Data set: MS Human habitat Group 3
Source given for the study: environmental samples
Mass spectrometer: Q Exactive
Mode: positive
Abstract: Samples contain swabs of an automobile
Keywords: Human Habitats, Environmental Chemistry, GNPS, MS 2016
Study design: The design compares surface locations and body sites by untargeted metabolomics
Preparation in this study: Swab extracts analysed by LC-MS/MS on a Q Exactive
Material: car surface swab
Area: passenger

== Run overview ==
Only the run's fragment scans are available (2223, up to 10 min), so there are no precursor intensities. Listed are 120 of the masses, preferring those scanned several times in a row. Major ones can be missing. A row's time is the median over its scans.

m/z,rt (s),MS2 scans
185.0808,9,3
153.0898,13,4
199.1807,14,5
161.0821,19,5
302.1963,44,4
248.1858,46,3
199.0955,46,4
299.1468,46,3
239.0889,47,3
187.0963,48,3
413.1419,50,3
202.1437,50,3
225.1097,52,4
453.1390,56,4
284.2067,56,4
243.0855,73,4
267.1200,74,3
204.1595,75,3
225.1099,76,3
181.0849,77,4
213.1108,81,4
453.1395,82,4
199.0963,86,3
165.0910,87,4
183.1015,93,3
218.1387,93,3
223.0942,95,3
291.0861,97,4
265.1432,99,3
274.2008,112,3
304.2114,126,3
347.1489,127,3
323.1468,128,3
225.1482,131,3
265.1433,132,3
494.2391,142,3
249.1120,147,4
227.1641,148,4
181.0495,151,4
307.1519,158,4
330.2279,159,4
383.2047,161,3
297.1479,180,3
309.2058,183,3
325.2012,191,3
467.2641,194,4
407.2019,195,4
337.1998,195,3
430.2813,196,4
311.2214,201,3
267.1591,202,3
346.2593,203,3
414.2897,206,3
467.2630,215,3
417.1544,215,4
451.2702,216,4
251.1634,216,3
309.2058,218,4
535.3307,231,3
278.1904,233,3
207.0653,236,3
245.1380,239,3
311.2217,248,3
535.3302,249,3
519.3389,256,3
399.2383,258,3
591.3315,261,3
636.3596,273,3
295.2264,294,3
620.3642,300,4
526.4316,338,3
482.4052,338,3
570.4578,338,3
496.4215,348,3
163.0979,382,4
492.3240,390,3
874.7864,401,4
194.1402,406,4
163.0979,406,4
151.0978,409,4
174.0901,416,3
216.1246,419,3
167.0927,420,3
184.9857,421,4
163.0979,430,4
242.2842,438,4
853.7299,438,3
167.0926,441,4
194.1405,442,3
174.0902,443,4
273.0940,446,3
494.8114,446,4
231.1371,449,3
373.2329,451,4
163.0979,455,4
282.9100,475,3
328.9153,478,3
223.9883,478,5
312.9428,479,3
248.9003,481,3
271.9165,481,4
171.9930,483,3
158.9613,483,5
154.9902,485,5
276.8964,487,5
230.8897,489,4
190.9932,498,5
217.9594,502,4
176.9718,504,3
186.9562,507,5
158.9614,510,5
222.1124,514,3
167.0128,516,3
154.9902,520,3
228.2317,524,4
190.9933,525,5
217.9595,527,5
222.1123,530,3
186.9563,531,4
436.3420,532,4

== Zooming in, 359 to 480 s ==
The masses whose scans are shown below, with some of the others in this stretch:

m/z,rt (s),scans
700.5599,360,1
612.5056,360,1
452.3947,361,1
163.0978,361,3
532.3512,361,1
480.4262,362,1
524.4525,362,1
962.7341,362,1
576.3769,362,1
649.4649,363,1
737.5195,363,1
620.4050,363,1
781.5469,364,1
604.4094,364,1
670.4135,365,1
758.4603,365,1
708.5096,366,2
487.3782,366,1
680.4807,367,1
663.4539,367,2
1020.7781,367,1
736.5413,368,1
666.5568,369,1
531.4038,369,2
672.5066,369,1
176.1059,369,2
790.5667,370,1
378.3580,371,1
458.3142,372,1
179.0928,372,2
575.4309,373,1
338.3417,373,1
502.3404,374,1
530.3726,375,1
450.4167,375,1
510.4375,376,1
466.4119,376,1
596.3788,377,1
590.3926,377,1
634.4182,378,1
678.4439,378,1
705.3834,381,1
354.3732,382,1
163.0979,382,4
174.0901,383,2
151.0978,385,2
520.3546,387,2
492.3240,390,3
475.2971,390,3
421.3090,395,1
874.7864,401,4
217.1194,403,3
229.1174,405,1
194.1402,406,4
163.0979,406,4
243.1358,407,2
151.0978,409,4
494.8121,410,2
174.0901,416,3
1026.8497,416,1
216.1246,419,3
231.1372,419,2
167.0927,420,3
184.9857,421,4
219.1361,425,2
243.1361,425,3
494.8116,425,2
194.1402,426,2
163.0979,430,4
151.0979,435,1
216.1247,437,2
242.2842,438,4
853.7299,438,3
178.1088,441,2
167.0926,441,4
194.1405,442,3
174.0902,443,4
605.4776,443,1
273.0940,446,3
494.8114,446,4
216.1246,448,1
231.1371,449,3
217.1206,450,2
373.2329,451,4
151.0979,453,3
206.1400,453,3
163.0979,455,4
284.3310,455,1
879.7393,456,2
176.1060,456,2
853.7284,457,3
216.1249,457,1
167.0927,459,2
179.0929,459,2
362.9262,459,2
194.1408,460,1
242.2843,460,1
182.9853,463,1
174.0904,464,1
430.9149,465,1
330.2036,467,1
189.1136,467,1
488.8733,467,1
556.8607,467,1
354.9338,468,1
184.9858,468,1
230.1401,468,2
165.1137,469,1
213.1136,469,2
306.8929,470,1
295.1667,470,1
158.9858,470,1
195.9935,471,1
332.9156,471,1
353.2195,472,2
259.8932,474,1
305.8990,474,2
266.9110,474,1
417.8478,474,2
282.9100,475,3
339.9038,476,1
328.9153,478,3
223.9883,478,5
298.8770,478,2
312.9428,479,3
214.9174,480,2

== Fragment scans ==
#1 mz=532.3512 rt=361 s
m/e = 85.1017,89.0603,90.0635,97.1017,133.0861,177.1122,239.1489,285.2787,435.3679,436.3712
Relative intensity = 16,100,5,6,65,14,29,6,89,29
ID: [M+NH4]+ of C24H50O9S; a weak lead is CCCCCCCCCCCCCCOCCOCCOCCOCCOCCOS(=O)(=O)O or something close to it. (p = 0.59).
Peaks:
- 435.3679: C24H51O6+ loss of H3NO3S
- 285.2787: C18H37O2+
- 239.1489: C10H23O6+
- 177.1122: C8H17O4+
- 133.0861: C6H13O3+
- 97.1017: C7H13+
- 89.0603: C4H9O2+
- 85.1017: C6H13+

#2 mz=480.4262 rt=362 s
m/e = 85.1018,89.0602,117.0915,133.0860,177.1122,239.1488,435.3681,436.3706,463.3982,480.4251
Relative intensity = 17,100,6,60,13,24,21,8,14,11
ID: [M+NH4]+ of C26H54O6; a weak lead is 2-[2-[2-[2-(2-hexadecoxyethoxy)ethoxy]ethoxy]ethoxy]ethanol, CCCCCCCCCCCCCCCCOCCOCCOCCOCCOCCO or something close to it. (p = 0.58).
Peaks:
- 480.4251: precursor
- 435.3681: C24H51O6+ loss of C2H7N
- 239.1488: C10H23O6+
- 117.0915: C6H13O2+
- 85.1018: C6H13+

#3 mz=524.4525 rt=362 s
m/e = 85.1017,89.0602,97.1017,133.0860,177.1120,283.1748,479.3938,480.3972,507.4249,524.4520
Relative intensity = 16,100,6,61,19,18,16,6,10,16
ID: [M+NH4]+ of C28H58O7; a weak lead is CCCCCCCCCCCCCCCCOCCOCCOCCOCCOCCOCCO or something close to it. (p = 0.57).
Peaks:
- 524.4520: precursor
- 507.4249: C28H59O7+ loss of NH3
- 479.3938: C26H55O7+ loss of C2H7N
- 283.1748: C12H27O7+
- 97.1017: C7H13+
- 85.1017: C6H13+

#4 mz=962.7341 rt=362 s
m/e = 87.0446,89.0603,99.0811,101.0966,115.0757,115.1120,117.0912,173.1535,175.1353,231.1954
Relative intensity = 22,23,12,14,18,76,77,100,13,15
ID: Ion formula probably C49H104NO16+. (p = 0.50).
Peaks:
- 231.1954: C13H27O3+
- 175.1353: C12H17N+•
- 173.1535: C10H21O2+
- 117.0912: C6H13O2+
- 115.1120: C7H15O+
- 115.0757: C6H11O2+
- 101.0966: C6H13O+
- 99.0811: C6H11O+
- 89.0603: C4H9O2+
- 87.0446: C4H7O2+
Possible structures for C49H100O16 [M+NH4]+ (probability):
- CCCCOCC(C)OCC(C)OCC(C)OCC(C)OCC(C)OCC(C)OCC(C)OCC(C)OCC(C)OCC(C)OCC(C)OCC(C)OCC(C)OCC(C)OCC(C)O (in silico) 0.13
- something else 0.87

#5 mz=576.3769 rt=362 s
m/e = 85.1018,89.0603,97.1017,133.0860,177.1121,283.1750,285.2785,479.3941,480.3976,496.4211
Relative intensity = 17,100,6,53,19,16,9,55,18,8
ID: [M+NH4]+ of C26H54O10S; a weak lead is CCCCCCCCCCCCCCOCCOCCOCCOCCOCCOCCOS(=O)(=O)O or something close to it. (p = 0.54).
Peaks:
- 479.3941: C26H55O7+ loss of H3NO3S
- 285.2785: C18H37O2+
- 283.1750: C12H27O7+
- 177.1121: C8H17O4+
- 133.0860: C6H13O3+
- 97.1017: C7H13+
- 89.0603: C4H9O2+
- 85.1018: C6H13+

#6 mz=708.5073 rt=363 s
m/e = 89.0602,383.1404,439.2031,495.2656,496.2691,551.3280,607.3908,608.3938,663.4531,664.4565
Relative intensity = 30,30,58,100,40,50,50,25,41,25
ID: Low-mass fragments fit 89.0602 C4H9O2+. Commonly read as 89.0602 (polyethylene glycol unit), though other structures fit.

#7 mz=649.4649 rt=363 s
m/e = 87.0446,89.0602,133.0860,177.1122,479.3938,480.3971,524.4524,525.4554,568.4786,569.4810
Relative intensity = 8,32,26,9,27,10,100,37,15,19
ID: Low-mass fragments fit 133.0860 C6H13O3+, 89.0602 C4H9O2+, 87.0446 C4H7O2+. Commonly read as 133.0860 (polyethylene glycol unit), 89.0602 (polyethylene glycol unit), though other structures fit.

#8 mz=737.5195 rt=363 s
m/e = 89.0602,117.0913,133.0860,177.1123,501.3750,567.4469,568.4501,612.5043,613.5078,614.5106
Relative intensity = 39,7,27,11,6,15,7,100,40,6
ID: Low-mass fragments fit 133.0860 C6H13O3+, 117.0913 C6H13O2+, 89.0602 C4H9O2+. Commonly read as 133.0860 (polyethylene glycol unit), 89.0602 (polyethylene glycol unit), though other structures fit.

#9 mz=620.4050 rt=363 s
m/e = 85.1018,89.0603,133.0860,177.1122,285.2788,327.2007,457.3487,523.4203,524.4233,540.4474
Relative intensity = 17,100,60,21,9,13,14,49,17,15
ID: Likely CCCCCCCCCCCCCCOCCOCCOCCOCCOCCOCCOCCOS(=O)(=O)O or a close isomer (C28H58O11S, [M+NH4]+). (p = 0.70).
Peaks:
- 523.4203: C28H59O8+ loss of H3NO3S
- 327.2007: C18H31O3S+
- 285.2788: C18H37O2+
- 177.1122: C8H17O4+
- 133.0860: C6H13O3+
- 89.0603: C4H9O2+
- 85.1018: C6H13+

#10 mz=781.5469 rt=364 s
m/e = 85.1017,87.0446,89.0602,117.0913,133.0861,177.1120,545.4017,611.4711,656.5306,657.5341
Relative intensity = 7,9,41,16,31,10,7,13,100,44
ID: Low-mass fragments fit 133.0861 C6H13O3+, 117.0913 C6H13O2+, 89.0602 C4H9O2+, 87.0446 C4H7O2+, 85.1017 C6H13+. Commonly read as 133.0861 (polyethylene glycol unit), 89.0602 (polyethylene glycol unit), though other structures fit.

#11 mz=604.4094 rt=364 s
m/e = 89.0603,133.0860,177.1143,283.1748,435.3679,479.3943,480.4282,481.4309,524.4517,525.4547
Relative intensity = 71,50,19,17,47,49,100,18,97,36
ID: Ion formula probably C28H62NO10S+. The call may need more than this one scan. (p = 0.58).
Peaks:
- 479.3943: C26H55O7+
- 435.3679: C24H51O6+
- 283.1748: C12H27O7+
- 177.1143: C11H15NO+•
- 133.0860: C6H13O3+
- 89.0603: C4H9O2+
Possible structures for C28H58O10S [M+NH4]+ (probability):
- CCCCCCCCCCCCCCCCOCCOCCOCCOCCOCCOCCOS(=O)(=O)O 0.36
- something else 0.64

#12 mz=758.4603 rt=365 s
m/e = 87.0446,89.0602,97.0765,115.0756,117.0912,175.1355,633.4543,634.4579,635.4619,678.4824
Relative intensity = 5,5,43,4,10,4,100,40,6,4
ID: Low-mass fragments fit 117.0912 C6H13O2+, 97.0765 C5H9N2+, 87.0446 C4H7O2+.

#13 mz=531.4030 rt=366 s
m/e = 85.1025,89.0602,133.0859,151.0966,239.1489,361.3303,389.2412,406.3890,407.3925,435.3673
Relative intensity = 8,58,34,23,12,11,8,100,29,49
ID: Low-mass fragments fit 133.0859 C6H13O3+, 89.0602 C4H9O2+. Commonly read as 133.0859 (polyethylene glycol unit), 89.0602 (polyethylene glycol unit), though other structures fit.

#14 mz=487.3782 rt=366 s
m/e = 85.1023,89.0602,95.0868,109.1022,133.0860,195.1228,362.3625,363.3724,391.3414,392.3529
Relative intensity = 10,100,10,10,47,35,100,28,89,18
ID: Low-mass fragments fit 133.0860 C6H13O3+, 89.0602 C4H9O2+. Commonly read as 133.0860 (polyethylene glycol unit), 89.0602 (polyethylene glycol unit), though other structures fit.

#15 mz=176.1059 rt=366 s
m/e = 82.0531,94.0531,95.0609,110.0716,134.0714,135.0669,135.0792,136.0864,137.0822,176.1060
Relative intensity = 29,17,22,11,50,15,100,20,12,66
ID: Low-mass fragments fit 137.0822 C6H9N4+, 134.0714 C7H8N3+, 110.0716 C5H8N3+.

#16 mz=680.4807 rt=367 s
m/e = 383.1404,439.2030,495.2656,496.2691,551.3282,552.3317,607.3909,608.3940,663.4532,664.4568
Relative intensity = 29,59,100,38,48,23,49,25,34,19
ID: [M+NH4]+ of C42H63O4P, probably Tris(2,4-di-tert-butylphenyl)phosphate, CC(C)(C)c1ccc(OP(=O)(Oc2ccc(C(C)(C)C)cc2C(C)(C)C)Oc2ccc(C(C)(C)C)cc2C(C)(C)C)c(C(C)(C)C)c1. (p = 0.85).
Peaks:
- 663.4532: C42H64O4P+ loss of NH3
- 607.3909: C38H56O4P+ loss of C4H11N
- 551.3282: C34H48O4P+
- 495.2656: C30H40O4P+
- 439.2030: C26H32O4P+
- 383.1404: C22H24O4P+
Possible structures for C42H63O4P [M+NH4]+ (probability):
- Tris(2,4-di-tert-butylphenyl)phosphate, CC(C)(C)c1ccc(OP(=O)(Oc2ccc(C(C)(C)C)cc2C(C)(C)C)Oc2ccc(C(C)(C)C)cc2C(C)(C)C)c(C(C)(C)C)c1 0.85
- something else 0.15

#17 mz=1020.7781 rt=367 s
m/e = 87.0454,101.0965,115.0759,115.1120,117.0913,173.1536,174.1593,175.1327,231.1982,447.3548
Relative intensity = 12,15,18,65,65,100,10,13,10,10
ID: Ion formula probably C52H110NO17+. (p = 0.64).
Peaks:
- 231.1982: C16H25N+•
- 175.1327: C9H19O3+
- 173.1536: C10H21O2+
- 117.0913: C6H13O2+
- 115.1120: C7H15O+
- 115.0759: C6H11O2+
- 101.0965: C6H13O+
Possible structures for C52H106O17 [M+NH4]+ (probability):
- CCCCOCC(C)OCC(C)OCC(C)OCC(C)OCC(C)OCC(C)OCC(C)OCC(C)OCC(C)OCC(C)OCC(C)OCC(C)OCC(C)OCC(C)OCC(C)OCC(C)O 0.48
- something else 0.52

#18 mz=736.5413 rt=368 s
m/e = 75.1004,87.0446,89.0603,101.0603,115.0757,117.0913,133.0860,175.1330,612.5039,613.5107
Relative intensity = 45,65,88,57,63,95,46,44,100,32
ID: Low-mass fragments fit 133.0860 C6H13O3+, 117.0913 C6H13O2+, 115.0757 C6H11O2+, 101.0603 C5H9O2+, 89.0603 C4H9O2+, 87.0446 C4H7O2+. Commonly read as 133.0860 (polyethylene glycol unit), 89.0603 (polyethylene glycol unit), though other structures fit.

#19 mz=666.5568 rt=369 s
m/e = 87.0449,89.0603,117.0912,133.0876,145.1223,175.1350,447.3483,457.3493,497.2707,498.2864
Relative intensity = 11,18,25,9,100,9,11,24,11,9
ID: Low-mass fragments fit 145.1223 C8H17O2+, 117.0912 C6H13O2+, 89.0603 C4H9O2+. Commonly read as 89.0603 (polyethylene glycol unit), though other structures fit.

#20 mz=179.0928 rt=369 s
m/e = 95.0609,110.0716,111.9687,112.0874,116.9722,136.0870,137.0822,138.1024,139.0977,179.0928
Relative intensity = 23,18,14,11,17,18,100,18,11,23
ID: Likely formula C8H10N4O ([M+H]+, ion C8H11N4O+). (p = 0.83).
Peaks:
- 179.0928: precursor
- 137.0822: C6H9N4+ loss of C2H2O
- 136.0870: C7H10N3+ loss of HNCO
- 112.0874: C5H10N3+ loss of C3HNO
- 110.0716: C5H8N3+ loss of C3H3NO
- 95.0609: C5H7N2+ loss of C3H4N2O

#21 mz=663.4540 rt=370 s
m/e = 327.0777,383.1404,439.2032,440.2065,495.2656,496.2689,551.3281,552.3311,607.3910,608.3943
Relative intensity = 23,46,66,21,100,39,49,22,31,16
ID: Comes out with scan 16, and the two masses fit one molecule, C42H63O4P, as [M+NH4]+ there and [M+H]+ here. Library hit: Tris(2,4-di-tert-butylphenyl)phosphate; C42H63O4P; [M+H]+; CC(C)(C)c1ccc(OP(=O)(Oc2ccc(C(C)(C)C)cc2C(C)(C)C)Oc2ccc(C(C)(C)C)cc2C(C)(C)C)c(C(C)(C)C)c1. No standard was run, so an isomer is possible.
Peaks:
- 607.3910: C38H56O4P+ loss of C4H8
- 551.3281: C34H48O4P+
- 495.2656: C30H40O4P+
- 439.2032: C26H32O4P+
- 383.1404: C22H24O4P+
- 327.0777: C18H16O4P+

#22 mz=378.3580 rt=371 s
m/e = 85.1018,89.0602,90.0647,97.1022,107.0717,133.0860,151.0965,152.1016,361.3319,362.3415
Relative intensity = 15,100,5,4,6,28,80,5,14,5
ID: [M+NH4]+ of C21H44O4; a weak lead is 2-[2-(2-pentadecoxyethoxy)ethoxy]ethanol, CCCCCCCCCCCCCCCOCCOCCOCCO or something close to it. (p = 0.66).
Peaks:
- 361.3319: C21H45O4+ loss of NH3
- 151.0965: C6H15O4+
- 85.1018: C6H13+

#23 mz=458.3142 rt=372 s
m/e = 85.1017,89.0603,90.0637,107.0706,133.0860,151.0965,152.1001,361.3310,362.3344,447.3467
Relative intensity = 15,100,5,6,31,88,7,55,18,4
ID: Likely 2-[2-(2-pentadecoxyethoxy)ethoxy]ethyl hydrogen sulfate, CCCCCCCCCCCCCCCOCCOCCOCCOS(=O)(=O)O or a close isomer (C21H44O7S, [M+NH4]+). (p = 0.71).
Peaks:
- 361.3310: C21H45O4+ loss of H3NO3S
- 151.0965: C6H15O4+
- 133.0860: C6H13O3+
- 107.0706: C4H11O3+
- 89.0603: C4H9O2+
- 85.1017: C6H13+

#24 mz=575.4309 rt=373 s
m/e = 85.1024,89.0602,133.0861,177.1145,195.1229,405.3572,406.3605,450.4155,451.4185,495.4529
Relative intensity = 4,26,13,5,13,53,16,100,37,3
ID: Low-mass fragments fit 133.0861 C6H13O3+, 89.0602 C4H9O2+. Commonly read as 89.0602 (polyethylene glycol unit), though other structures fit.

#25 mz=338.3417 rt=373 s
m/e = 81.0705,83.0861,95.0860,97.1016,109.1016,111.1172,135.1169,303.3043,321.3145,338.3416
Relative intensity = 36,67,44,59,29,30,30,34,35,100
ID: Likely formula C22H43NO ([M+H]+, ion C22H44NO+). (p = 0.98).
Peaks:
- 338.3416: precursor
- 303.3043: C22H39+ loss of H2O + NH3
- 135.1169: C10H15+
- 111.1172: C8H15+
- 109.1016: C8H13+
- 97.1016: C7H13+
- 95.0860: C7H11+
- 83.0861: C6H11+
- 81.0705: C6H9+

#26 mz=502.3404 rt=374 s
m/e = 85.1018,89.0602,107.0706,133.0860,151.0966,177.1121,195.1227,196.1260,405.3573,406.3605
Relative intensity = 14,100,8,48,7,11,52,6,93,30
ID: [M+NH4]+ of C23H48O8S; a weak lead is CCCCCCCCCCCCCCCOCCOCCOCCOCCOS(=O)(=O)O or something close to it. (p = 0.65).
Peaks:
- 405.3573: C23H49O5+ loss of H3NO3S
- 195.1227: C8H19O5+
- 177.1121: C8H17O4+
- 151.0966: C6H15O4+
- 133.0860: C6H13O3+
- 107.0706: C4H11O3+
- 89.0602: C4H9O2+
- 85.1018: C6H13+

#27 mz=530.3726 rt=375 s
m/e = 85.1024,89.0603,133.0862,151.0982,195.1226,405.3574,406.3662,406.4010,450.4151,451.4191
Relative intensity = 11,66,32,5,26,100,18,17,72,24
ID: Low-mass fragments fit 133.0862 C6H13O3+, 89.0603 C4H9O2+. Commonly read as 133.0862 (polyethylene glycol unit), 89.0603 (polyethylene glycol unit), though other structures fit.

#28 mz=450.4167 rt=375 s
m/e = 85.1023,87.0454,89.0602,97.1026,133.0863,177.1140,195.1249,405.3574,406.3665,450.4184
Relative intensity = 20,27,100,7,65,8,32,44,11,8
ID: Low-mass fragments fit 133.0863 C6H13O3+, 89.0602 C4H9O2+. Commonly read as 133.0863 (polyethylene glycol unit), 89.0602 (polyethylene glycol unit), though other structures fit.

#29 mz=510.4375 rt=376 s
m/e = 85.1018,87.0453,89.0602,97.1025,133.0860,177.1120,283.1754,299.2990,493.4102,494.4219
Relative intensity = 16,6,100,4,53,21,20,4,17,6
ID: [M+NH4]+ of C27H56O7; a weak lead is CCCCCCCCCCCCCCCOCCOCCOCCOCCOCCOCCO or something close to it. (p = 0.51).
Peaks:
- 493.4102: C27H57O7+ loss of NH3
- 283.1754: C12H27O7+
- 85.1018: C6H13+

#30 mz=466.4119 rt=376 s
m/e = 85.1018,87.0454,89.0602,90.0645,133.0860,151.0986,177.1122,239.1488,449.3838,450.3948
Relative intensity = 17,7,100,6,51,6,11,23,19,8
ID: [M+NH4]+ of C25H52O6; a weak lead is CCCCCCCCCCCCCCCOCCOCCOCCOCCOCCO or something close to it. (p = 0.54).
Peaks:
- 449.3838: C25H53O6+ loss of NH3
- 239.1488: C10H23O6+
- 85.1018: C6H13+

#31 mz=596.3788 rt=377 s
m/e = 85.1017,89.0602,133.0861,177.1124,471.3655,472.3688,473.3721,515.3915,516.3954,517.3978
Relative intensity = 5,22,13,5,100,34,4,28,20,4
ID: Ion formula probably C32H54NO9+. The call may need more than this one scan.

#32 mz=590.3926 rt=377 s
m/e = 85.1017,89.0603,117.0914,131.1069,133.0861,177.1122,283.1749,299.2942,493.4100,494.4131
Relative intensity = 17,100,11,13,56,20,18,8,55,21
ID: Ion formula probably C27H60NO10S+. (p = 0.63).
Peaks:
- 493.4100: C27H57O7+ loss of H3NO3S
- 299.2942: C19H39O2+
- 283.1749: C12H27O7+
- 177.1122: C8H17O4+
- 133.0861: C6H13O3+
- 131.1069: C7H15O2+
- 117.0914: C6H13O2+
- 89.0603: C4H9O2+
- 85.1017: C6H13+
Possible structures for C27H56O10S [M+NH4]+ (probability):
- CCCCCCCCCCCCCCCOCCOCCOCCOCCOCCOCCOS(=O)(=O)O 0.49
- something else 0.51

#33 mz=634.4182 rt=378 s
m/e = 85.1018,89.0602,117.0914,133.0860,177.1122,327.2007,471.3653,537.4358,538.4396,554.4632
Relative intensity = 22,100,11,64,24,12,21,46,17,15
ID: Likely formula C29H60O11S ([M+NH4]+, ion C29H64NO11S+). (p = 0.87).
Peaks:
- 537.4358: C29H61O8+ loss of H3NO3S
- 177.1122: C8H17O4+
- 133.0860: C6H13O3+
- 117.0914: C6H13O2+
- 89.0602: C4H9O2+
- 85.1018: C6H13+
Possible structures for C29H60O11S [M+NH4]+ (probability):
- CCCCCCCCCCCCCCCOCCOCCOCCOCCOCCOCCOCCOS(=O)(=O)O (in silico) 0.15
- something else 0.85

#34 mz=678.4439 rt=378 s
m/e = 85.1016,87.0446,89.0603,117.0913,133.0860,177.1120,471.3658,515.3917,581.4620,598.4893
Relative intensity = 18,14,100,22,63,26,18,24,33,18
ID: Likely formula C31H64O12S ([M+NH4]+, ion C31H68NO12S+). (p = 0.77).
Peaks:
- 581.4620: C31H65O9+ loss of H3NO3S
- 177.1120: C8H17O4+
- 133.0860: C6H13O3+
- 117.0913: C6H13O2+
- 89.0603: C4H9O2+
- 87.0446: C4H7O2+
- 85.1016: C6H13+
Possible structures for C31H64O12S [M+NH4]+ (probability):
- CCCCCCCCCCCCCCCOCCOCCOCCOCCOCCOCCOCCOCCOS(=O)(=O)O (in silico) 0.17
- something else 0.83

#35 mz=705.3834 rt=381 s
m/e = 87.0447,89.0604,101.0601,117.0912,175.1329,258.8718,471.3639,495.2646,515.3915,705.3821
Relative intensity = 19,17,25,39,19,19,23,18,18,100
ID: Comes out with scan 34, and together they fit one molecule, C31H64O12S, as [M+NH4]+ there and [M+2Na-H]+ here. From this scan alone: Low-mass fragments fit 117.0912 C6H13O2+, 101.0601 C5H9O2+, 89.0604 C4H9O2+, 87.0447 C4H7O2+. Commonly read as 89.0604 (polyethylene glycol unit), though other structures fit.

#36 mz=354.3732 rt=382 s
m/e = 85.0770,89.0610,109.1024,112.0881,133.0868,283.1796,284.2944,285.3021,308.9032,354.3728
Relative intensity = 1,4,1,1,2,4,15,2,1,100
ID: Likely formula C23H47NO ([M+H]+, ion C23H48NO+). (p = 0.96). Class: Fatty Acyls.
Peaks:
- 354.3728: precursor
- 284.2944: C18H38NO+ loss of C5H10
Possible structures for C23H47NO [M+H]+ (probability):
- N-(3-methylbutyl)octadecanamide, CCCCCCCCCCCCCCCCCC(=O)NCCC(C)C 0.07
- amylamine-C18:0, CCCCCCCCCCCCCCCCCC(=O)NCCCCC 0.05
- CCCCCCCCCCCCCCCCCC(=O)NCC(C)CC (in silico) 0.04
- something else 0.84

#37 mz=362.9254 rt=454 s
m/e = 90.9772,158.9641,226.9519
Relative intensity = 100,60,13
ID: Reads as salt cluster ion. (p = 0.94)

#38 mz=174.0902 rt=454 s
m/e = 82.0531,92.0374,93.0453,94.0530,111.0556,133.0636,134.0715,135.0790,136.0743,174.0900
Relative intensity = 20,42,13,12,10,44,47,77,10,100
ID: Low-mass fragments fit 134.0715 C7H8N3+.

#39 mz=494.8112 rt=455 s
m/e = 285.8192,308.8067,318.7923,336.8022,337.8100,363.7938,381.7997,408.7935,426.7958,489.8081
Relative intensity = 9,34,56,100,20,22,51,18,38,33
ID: Reads as inorganic or metal-containing ion. (p = 0.80)

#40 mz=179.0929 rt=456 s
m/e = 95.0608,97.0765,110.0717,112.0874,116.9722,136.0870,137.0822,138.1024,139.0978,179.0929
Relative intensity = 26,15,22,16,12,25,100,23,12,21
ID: Likely formula C8H10N4O ([M+H]+, ion C8H11N4O+). (p = 0.83).
Peaks:
- 179.0929: precursor
- 137.0822: C6H9N4+ loss of C2H2O
- 136.0870: C7H10N3+ loss of HNCO
- 112.0874: C5H10N3+ loss of C3HNO
- 110.0717: C5H8N3+ loss of C3H3NO
- 97.0765: C5H9N2+ loss of C3H2N2O
- 95.0608: C5H7N2+ loss of C3H4N2O

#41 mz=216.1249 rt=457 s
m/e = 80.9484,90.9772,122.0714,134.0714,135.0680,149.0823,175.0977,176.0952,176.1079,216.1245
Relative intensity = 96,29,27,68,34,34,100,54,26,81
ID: Ion formula probably C11H14N5+. The call may need more than this one scan.

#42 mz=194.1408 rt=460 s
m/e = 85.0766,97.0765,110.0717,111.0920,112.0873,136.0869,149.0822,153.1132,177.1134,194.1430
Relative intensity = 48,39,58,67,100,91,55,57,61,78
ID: Precursor loses C2H7N to 149.0822. Low-mass fragments fit 153.1132 C7H13N4+, 149.0822 C7H9N4+, 136.0869 C7H10N3+, 112.0873 C5H10N3+, 111.0920 C6H11N2+, 110.0717 C5H8N3+, 97.0765 C5H9N2+, 85.0766 C4H9N2+. Commonly read as 110.0717 (histidine immonium), though other structures fit.

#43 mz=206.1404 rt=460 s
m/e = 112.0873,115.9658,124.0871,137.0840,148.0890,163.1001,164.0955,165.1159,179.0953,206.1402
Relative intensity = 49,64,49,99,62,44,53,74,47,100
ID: Ion formula probably C10H16N5+. This scan alone may not settle the call. Some main peaks are unassigned, so the spectrum may be mixed.

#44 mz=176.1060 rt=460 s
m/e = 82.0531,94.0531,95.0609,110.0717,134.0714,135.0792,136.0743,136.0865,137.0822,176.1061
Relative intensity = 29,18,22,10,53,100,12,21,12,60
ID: Low-mass fragments fit 137.0822 C6H9N4+, 134.0714 C7H8N3+, 110.0717 C5H8N3+.

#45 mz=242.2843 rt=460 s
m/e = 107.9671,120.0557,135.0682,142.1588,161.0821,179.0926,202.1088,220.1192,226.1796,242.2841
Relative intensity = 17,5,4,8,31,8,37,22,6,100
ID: Ion formula probably C16H36N+. Some main peaks are unassigned, so the spectrum may be mixed.

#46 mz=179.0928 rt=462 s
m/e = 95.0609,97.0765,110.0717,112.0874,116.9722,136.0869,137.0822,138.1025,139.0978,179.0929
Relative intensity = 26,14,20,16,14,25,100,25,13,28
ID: Likely formula C8H10N4O ([M+H]+, ion C8H11N4O+). (p = 0.83).
Peaks:
- 179.0929: precursor
- 137.0822: C6H9N4+ loss of C2H2O
- 136.0869: C7H10N3+ loss of HNCO
- 112.0874: C5H10N3+ loss of C3HNO
- 110.0717: C5H8N3+ loss of C3H3NO
- 97.0765: C5H9N2+ loss of C3H2N2O
- 95.0609: C5H7N2+ loss of C3H4N2O

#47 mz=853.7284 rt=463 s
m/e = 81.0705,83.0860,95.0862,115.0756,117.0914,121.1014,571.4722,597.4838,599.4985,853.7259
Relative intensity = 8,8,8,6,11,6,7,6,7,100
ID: Ion formula probably C53H98NaO6+.
Peaks:
- 853.7259: precursor
- 117.0914: C6H13O2+
- 115.0756: C6H11O2+
- 95.0862: C7H11+
- 83.0860: C6H11+
- 81.0705: C6H9+

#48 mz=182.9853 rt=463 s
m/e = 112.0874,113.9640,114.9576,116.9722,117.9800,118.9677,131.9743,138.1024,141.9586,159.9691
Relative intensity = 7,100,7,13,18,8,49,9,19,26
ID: Reads as inorganic or metal-containing ion. (p = 0.80)

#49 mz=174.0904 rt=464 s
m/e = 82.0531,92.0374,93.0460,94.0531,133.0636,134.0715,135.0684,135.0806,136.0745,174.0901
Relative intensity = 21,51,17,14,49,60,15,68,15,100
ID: Low-mass fragments fit 134.0715 C7H8N3+.

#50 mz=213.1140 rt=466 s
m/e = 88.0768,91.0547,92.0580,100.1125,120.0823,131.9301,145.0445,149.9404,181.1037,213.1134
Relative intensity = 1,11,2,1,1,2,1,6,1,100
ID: Reads as inorganic or metal-containing ion. This scan alone may not settle the call. (p = 0.78)

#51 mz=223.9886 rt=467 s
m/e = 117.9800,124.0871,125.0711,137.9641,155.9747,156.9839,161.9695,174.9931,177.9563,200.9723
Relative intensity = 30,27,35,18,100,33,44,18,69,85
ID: Reads as inorganic or metal-containing ion. (p = 0.80)

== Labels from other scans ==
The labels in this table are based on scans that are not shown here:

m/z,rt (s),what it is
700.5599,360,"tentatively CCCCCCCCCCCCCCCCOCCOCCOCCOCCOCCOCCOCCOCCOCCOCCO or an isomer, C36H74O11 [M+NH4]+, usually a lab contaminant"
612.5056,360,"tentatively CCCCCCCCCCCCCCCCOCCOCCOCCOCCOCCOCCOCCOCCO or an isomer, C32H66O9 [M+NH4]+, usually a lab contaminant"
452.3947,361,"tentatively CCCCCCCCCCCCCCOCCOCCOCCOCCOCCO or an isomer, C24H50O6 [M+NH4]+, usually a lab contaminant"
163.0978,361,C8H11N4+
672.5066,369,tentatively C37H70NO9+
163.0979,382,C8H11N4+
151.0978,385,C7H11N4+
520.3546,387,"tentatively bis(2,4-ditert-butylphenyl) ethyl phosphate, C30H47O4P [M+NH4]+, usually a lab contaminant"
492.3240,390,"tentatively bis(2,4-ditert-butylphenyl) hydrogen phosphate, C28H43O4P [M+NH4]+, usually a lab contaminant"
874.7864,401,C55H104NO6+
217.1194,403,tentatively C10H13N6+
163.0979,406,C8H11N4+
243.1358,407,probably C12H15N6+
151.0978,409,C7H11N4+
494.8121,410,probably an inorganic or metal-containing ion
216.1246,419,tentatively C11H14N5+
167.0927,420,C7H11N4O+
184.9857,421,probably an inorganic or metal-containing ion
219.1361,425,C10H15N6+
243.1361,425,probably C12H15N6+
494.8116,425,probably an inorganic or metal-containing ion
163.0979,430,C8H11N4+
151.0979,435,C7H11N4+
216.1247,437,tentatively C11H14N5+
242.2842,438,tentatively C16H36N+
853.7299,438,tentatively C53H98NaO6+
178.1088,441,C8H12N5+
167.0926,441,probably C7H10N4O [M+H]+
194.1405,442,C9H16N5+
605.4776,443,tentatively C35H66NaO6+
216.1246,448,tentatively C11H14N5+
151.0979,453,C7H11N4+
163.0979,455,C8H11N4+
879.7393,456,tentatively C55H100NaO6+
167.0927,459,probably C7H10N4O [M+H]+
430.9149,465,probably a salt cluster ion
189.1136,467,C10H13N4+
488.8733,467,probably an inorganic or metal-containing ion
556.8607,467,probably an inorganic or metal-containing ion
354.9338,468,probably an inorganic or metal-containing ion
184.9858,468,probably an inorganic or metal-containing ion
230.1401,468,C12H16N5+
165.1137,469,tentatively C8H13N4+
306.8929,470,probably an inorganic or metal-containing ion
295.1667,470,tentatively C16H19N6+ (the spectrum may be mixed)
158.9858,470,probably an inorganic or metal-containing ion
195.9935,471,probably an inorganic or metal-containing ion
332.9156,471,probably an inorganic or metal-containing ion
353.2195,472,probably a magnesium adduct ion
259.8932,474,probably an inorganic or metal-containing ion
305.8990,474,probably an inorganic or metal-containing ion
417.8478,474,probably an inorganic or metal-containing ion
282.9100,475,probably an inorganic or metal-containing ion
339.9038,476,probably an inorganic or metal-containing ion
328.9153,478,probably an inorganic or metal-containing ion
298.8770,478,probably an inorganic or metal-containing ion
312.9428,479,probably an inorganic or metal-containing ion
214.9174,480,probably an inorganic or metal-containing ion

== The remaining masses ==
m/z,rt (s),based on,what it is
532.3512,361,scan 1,"tentatively CCCCCCCCCCCCCCOCCOCCOCCOCCOCCOS(=O)(=O)O or an isomer, C24H50O9S [M+NH4]+, usually a lab contaminant"
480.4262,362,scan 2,"tentatively 2-[2-[2-[2-(2-hexadecoxyethoxy)ethoxy]ethoxy]ethoxy]ethanol or an isomer, C26H54O6 [M+NH4]+, usually a lab contaminant"
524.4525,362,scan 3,"tentatively CCCCCCCCCCCCCCCCOCCOCCOCCOCCOCCOCCO or an isomer, C28H58O7 [M+NH4]+, usually a lab contaminant"
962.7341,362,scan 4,tentatively C49H104NO16+
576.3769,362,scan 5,"tentatively CCCCCCCCCCCCCCOCCOCCOCCOCCOCCOCCOS(=O)(=O)O or an isomer, C26H54O10S [M+NH4]+, usually a lab contaminant"
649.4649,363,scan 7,unlabelled
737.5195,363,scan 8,unlabelled
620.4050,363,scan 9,"likely CCCCCCCCCCCCCCOCCOCCOCCOCCOCCOCCOCCOS(=O)(=O)O or an isomer, C28H58O11S [M+NH4]+, usually a lab contaminant"
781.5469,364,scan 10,unlabelled
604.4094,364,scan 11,tentatively C28H62NO10S+
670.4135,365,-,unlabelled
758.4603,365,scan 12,unlabelled
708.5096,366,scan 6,unlabelled
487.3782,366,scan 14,unlabelled
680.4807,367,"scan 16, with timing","probably [M+NH4]+ of the molecule that gives 663.4539 (putatively Tris(2,4-di-tert-butylphenyl)phosphate), usually a lab contaminant"
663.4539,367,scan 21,"putatively Tris(2,4-di-tert-butylphenyl)phosphate, C42H63O4P [M+H]+, usually a lab contaminant"
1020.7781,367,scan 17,tentatively C52H110NO17+
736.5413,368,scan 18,unlabelled
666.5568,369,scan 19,unlabelled
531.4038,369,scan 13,unlabelled
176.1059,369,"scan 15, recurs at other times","unlabelled (perhaps background, or a peak's tail)"
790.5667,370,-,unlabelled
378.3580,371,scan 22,"tentatively 2-[2-(2-pentadecoxyethoxy)ethoxy]ethanol or an isomer, C21H44O4 [M+NH4]+, usually a lab contaminant"
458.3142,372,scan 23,"likely 2-[2-(2-pentadecoxyethoxy)ethoxy]ethyl hydrogen sulfate or an isomer, C21H44O7S [M+NH4]+, usually a lab contaminant"
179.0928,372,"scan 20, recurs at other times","probably C8H10N4O [M+H]+ (perhaps background, or a peak's tail)"
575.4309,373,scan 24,unlabelled
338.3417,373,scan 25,probably C22H43NO [M+H]+
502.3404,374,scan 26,"tentatively CCCCCCCCCCCCCCCOCCOCCOCCOCCOS(=O)(=O)O or an isomer, C23H48O8S [M+NH4]+, usually a lab contaminant"
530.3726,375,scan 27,unlabelled
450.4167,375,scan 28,unlabelled
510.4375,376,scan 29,"tentatively CCCCCCCCCCCCCCCOCCOCCOCCOCCOCCOCCO or an isomer, C27H56O7 [M+NH4]+, usually a lab contaminant"
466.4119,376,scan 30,"tentatively CCCCCCCCCCCCCCCOCCOCCOCCOCCOCCO or an isomer, C25H52O6 [M+NH4]+, usually a lab contaminant"
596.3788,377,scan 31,tentatively C32H54NO9+
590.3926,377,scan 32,tentatively C27H60NO10S+
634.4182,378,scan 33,probably C29H60O11S [M+NH4]+
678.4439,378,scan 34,probably C31H64O12S [M+NH4]+
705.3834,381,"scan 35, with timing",probably [M+2Na-H]+ of the molecule that gives 678.4439 (C31H64O12S)
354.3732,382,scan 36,probably C23H47NO [M+H]+
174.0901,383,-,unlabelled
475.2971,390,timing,"probably [M+H]+ of the molecule that gives 492.3240 (C28H43O4P), usually a lab contaminant"
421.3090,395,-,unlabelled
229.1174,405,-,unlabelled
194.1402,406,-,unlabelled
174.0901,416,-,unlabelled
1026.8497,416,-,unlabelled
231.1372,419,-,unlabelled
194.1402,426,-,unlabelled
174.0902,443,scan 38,unlabelled
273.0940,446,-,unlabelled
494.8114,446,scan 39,probably an inorganic or metal-containing ion
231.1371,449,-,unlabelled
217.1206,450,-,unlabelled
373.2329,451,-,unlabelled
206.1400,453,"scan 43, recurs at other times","tentatively C10H16N5+ (the spectrum may be mixed) (perhaps background, or a peak's tail)"
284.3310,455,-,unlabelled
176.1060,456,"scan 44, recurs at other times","unlabelled (perhaps background, or a peak's tail)"
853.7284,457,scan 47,tentatively C53H98NaO6+
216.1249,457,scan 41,tentatively C11H14N5+
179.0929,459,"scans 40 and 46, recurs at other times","probably C8H10N4O [M+H]+ (perhaps background, or a peak's tail)"
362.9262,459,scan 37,probably a salt cluster ion
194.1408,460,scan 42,unlabelled
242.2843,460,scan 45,tentatively C16H36N+ (the spectrum may be mixed)
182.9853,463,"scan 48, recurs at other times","probably an inorganic or metal-containing ion (perhaps background, or a peak's tail)"
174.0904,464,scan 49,unlabelled
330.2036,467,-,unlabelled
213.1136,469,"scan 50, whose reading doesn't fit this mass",unlabelled
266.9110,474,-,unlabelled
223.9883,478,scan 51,probably an inorganic or metal-containing ion

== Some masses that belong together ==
- At 367 s, 2 masses probably come from one molecule, putatively Tris(2,4-di-tert-butylphenyl)phosphate (C42H63O4P), usually a lab contaminant: 663.4539 [M+H]+ and 680.4807 [M+NH4]+.
- At 378 s, 2 masses probably come from one molecule, C31H64O12S: 678.4439 [M+NH4]+ and 705.3834 [M+2Na-H]+.
- At 390 s, 2 masses probably come from one molecule, tentatively bis(2,4-ditert-butylphenyl) hydrogen phosphate (C28H43O4P), usually a lab contaminant: 492.3240 [M+NH4]+ and 475.2971 [M+H]+.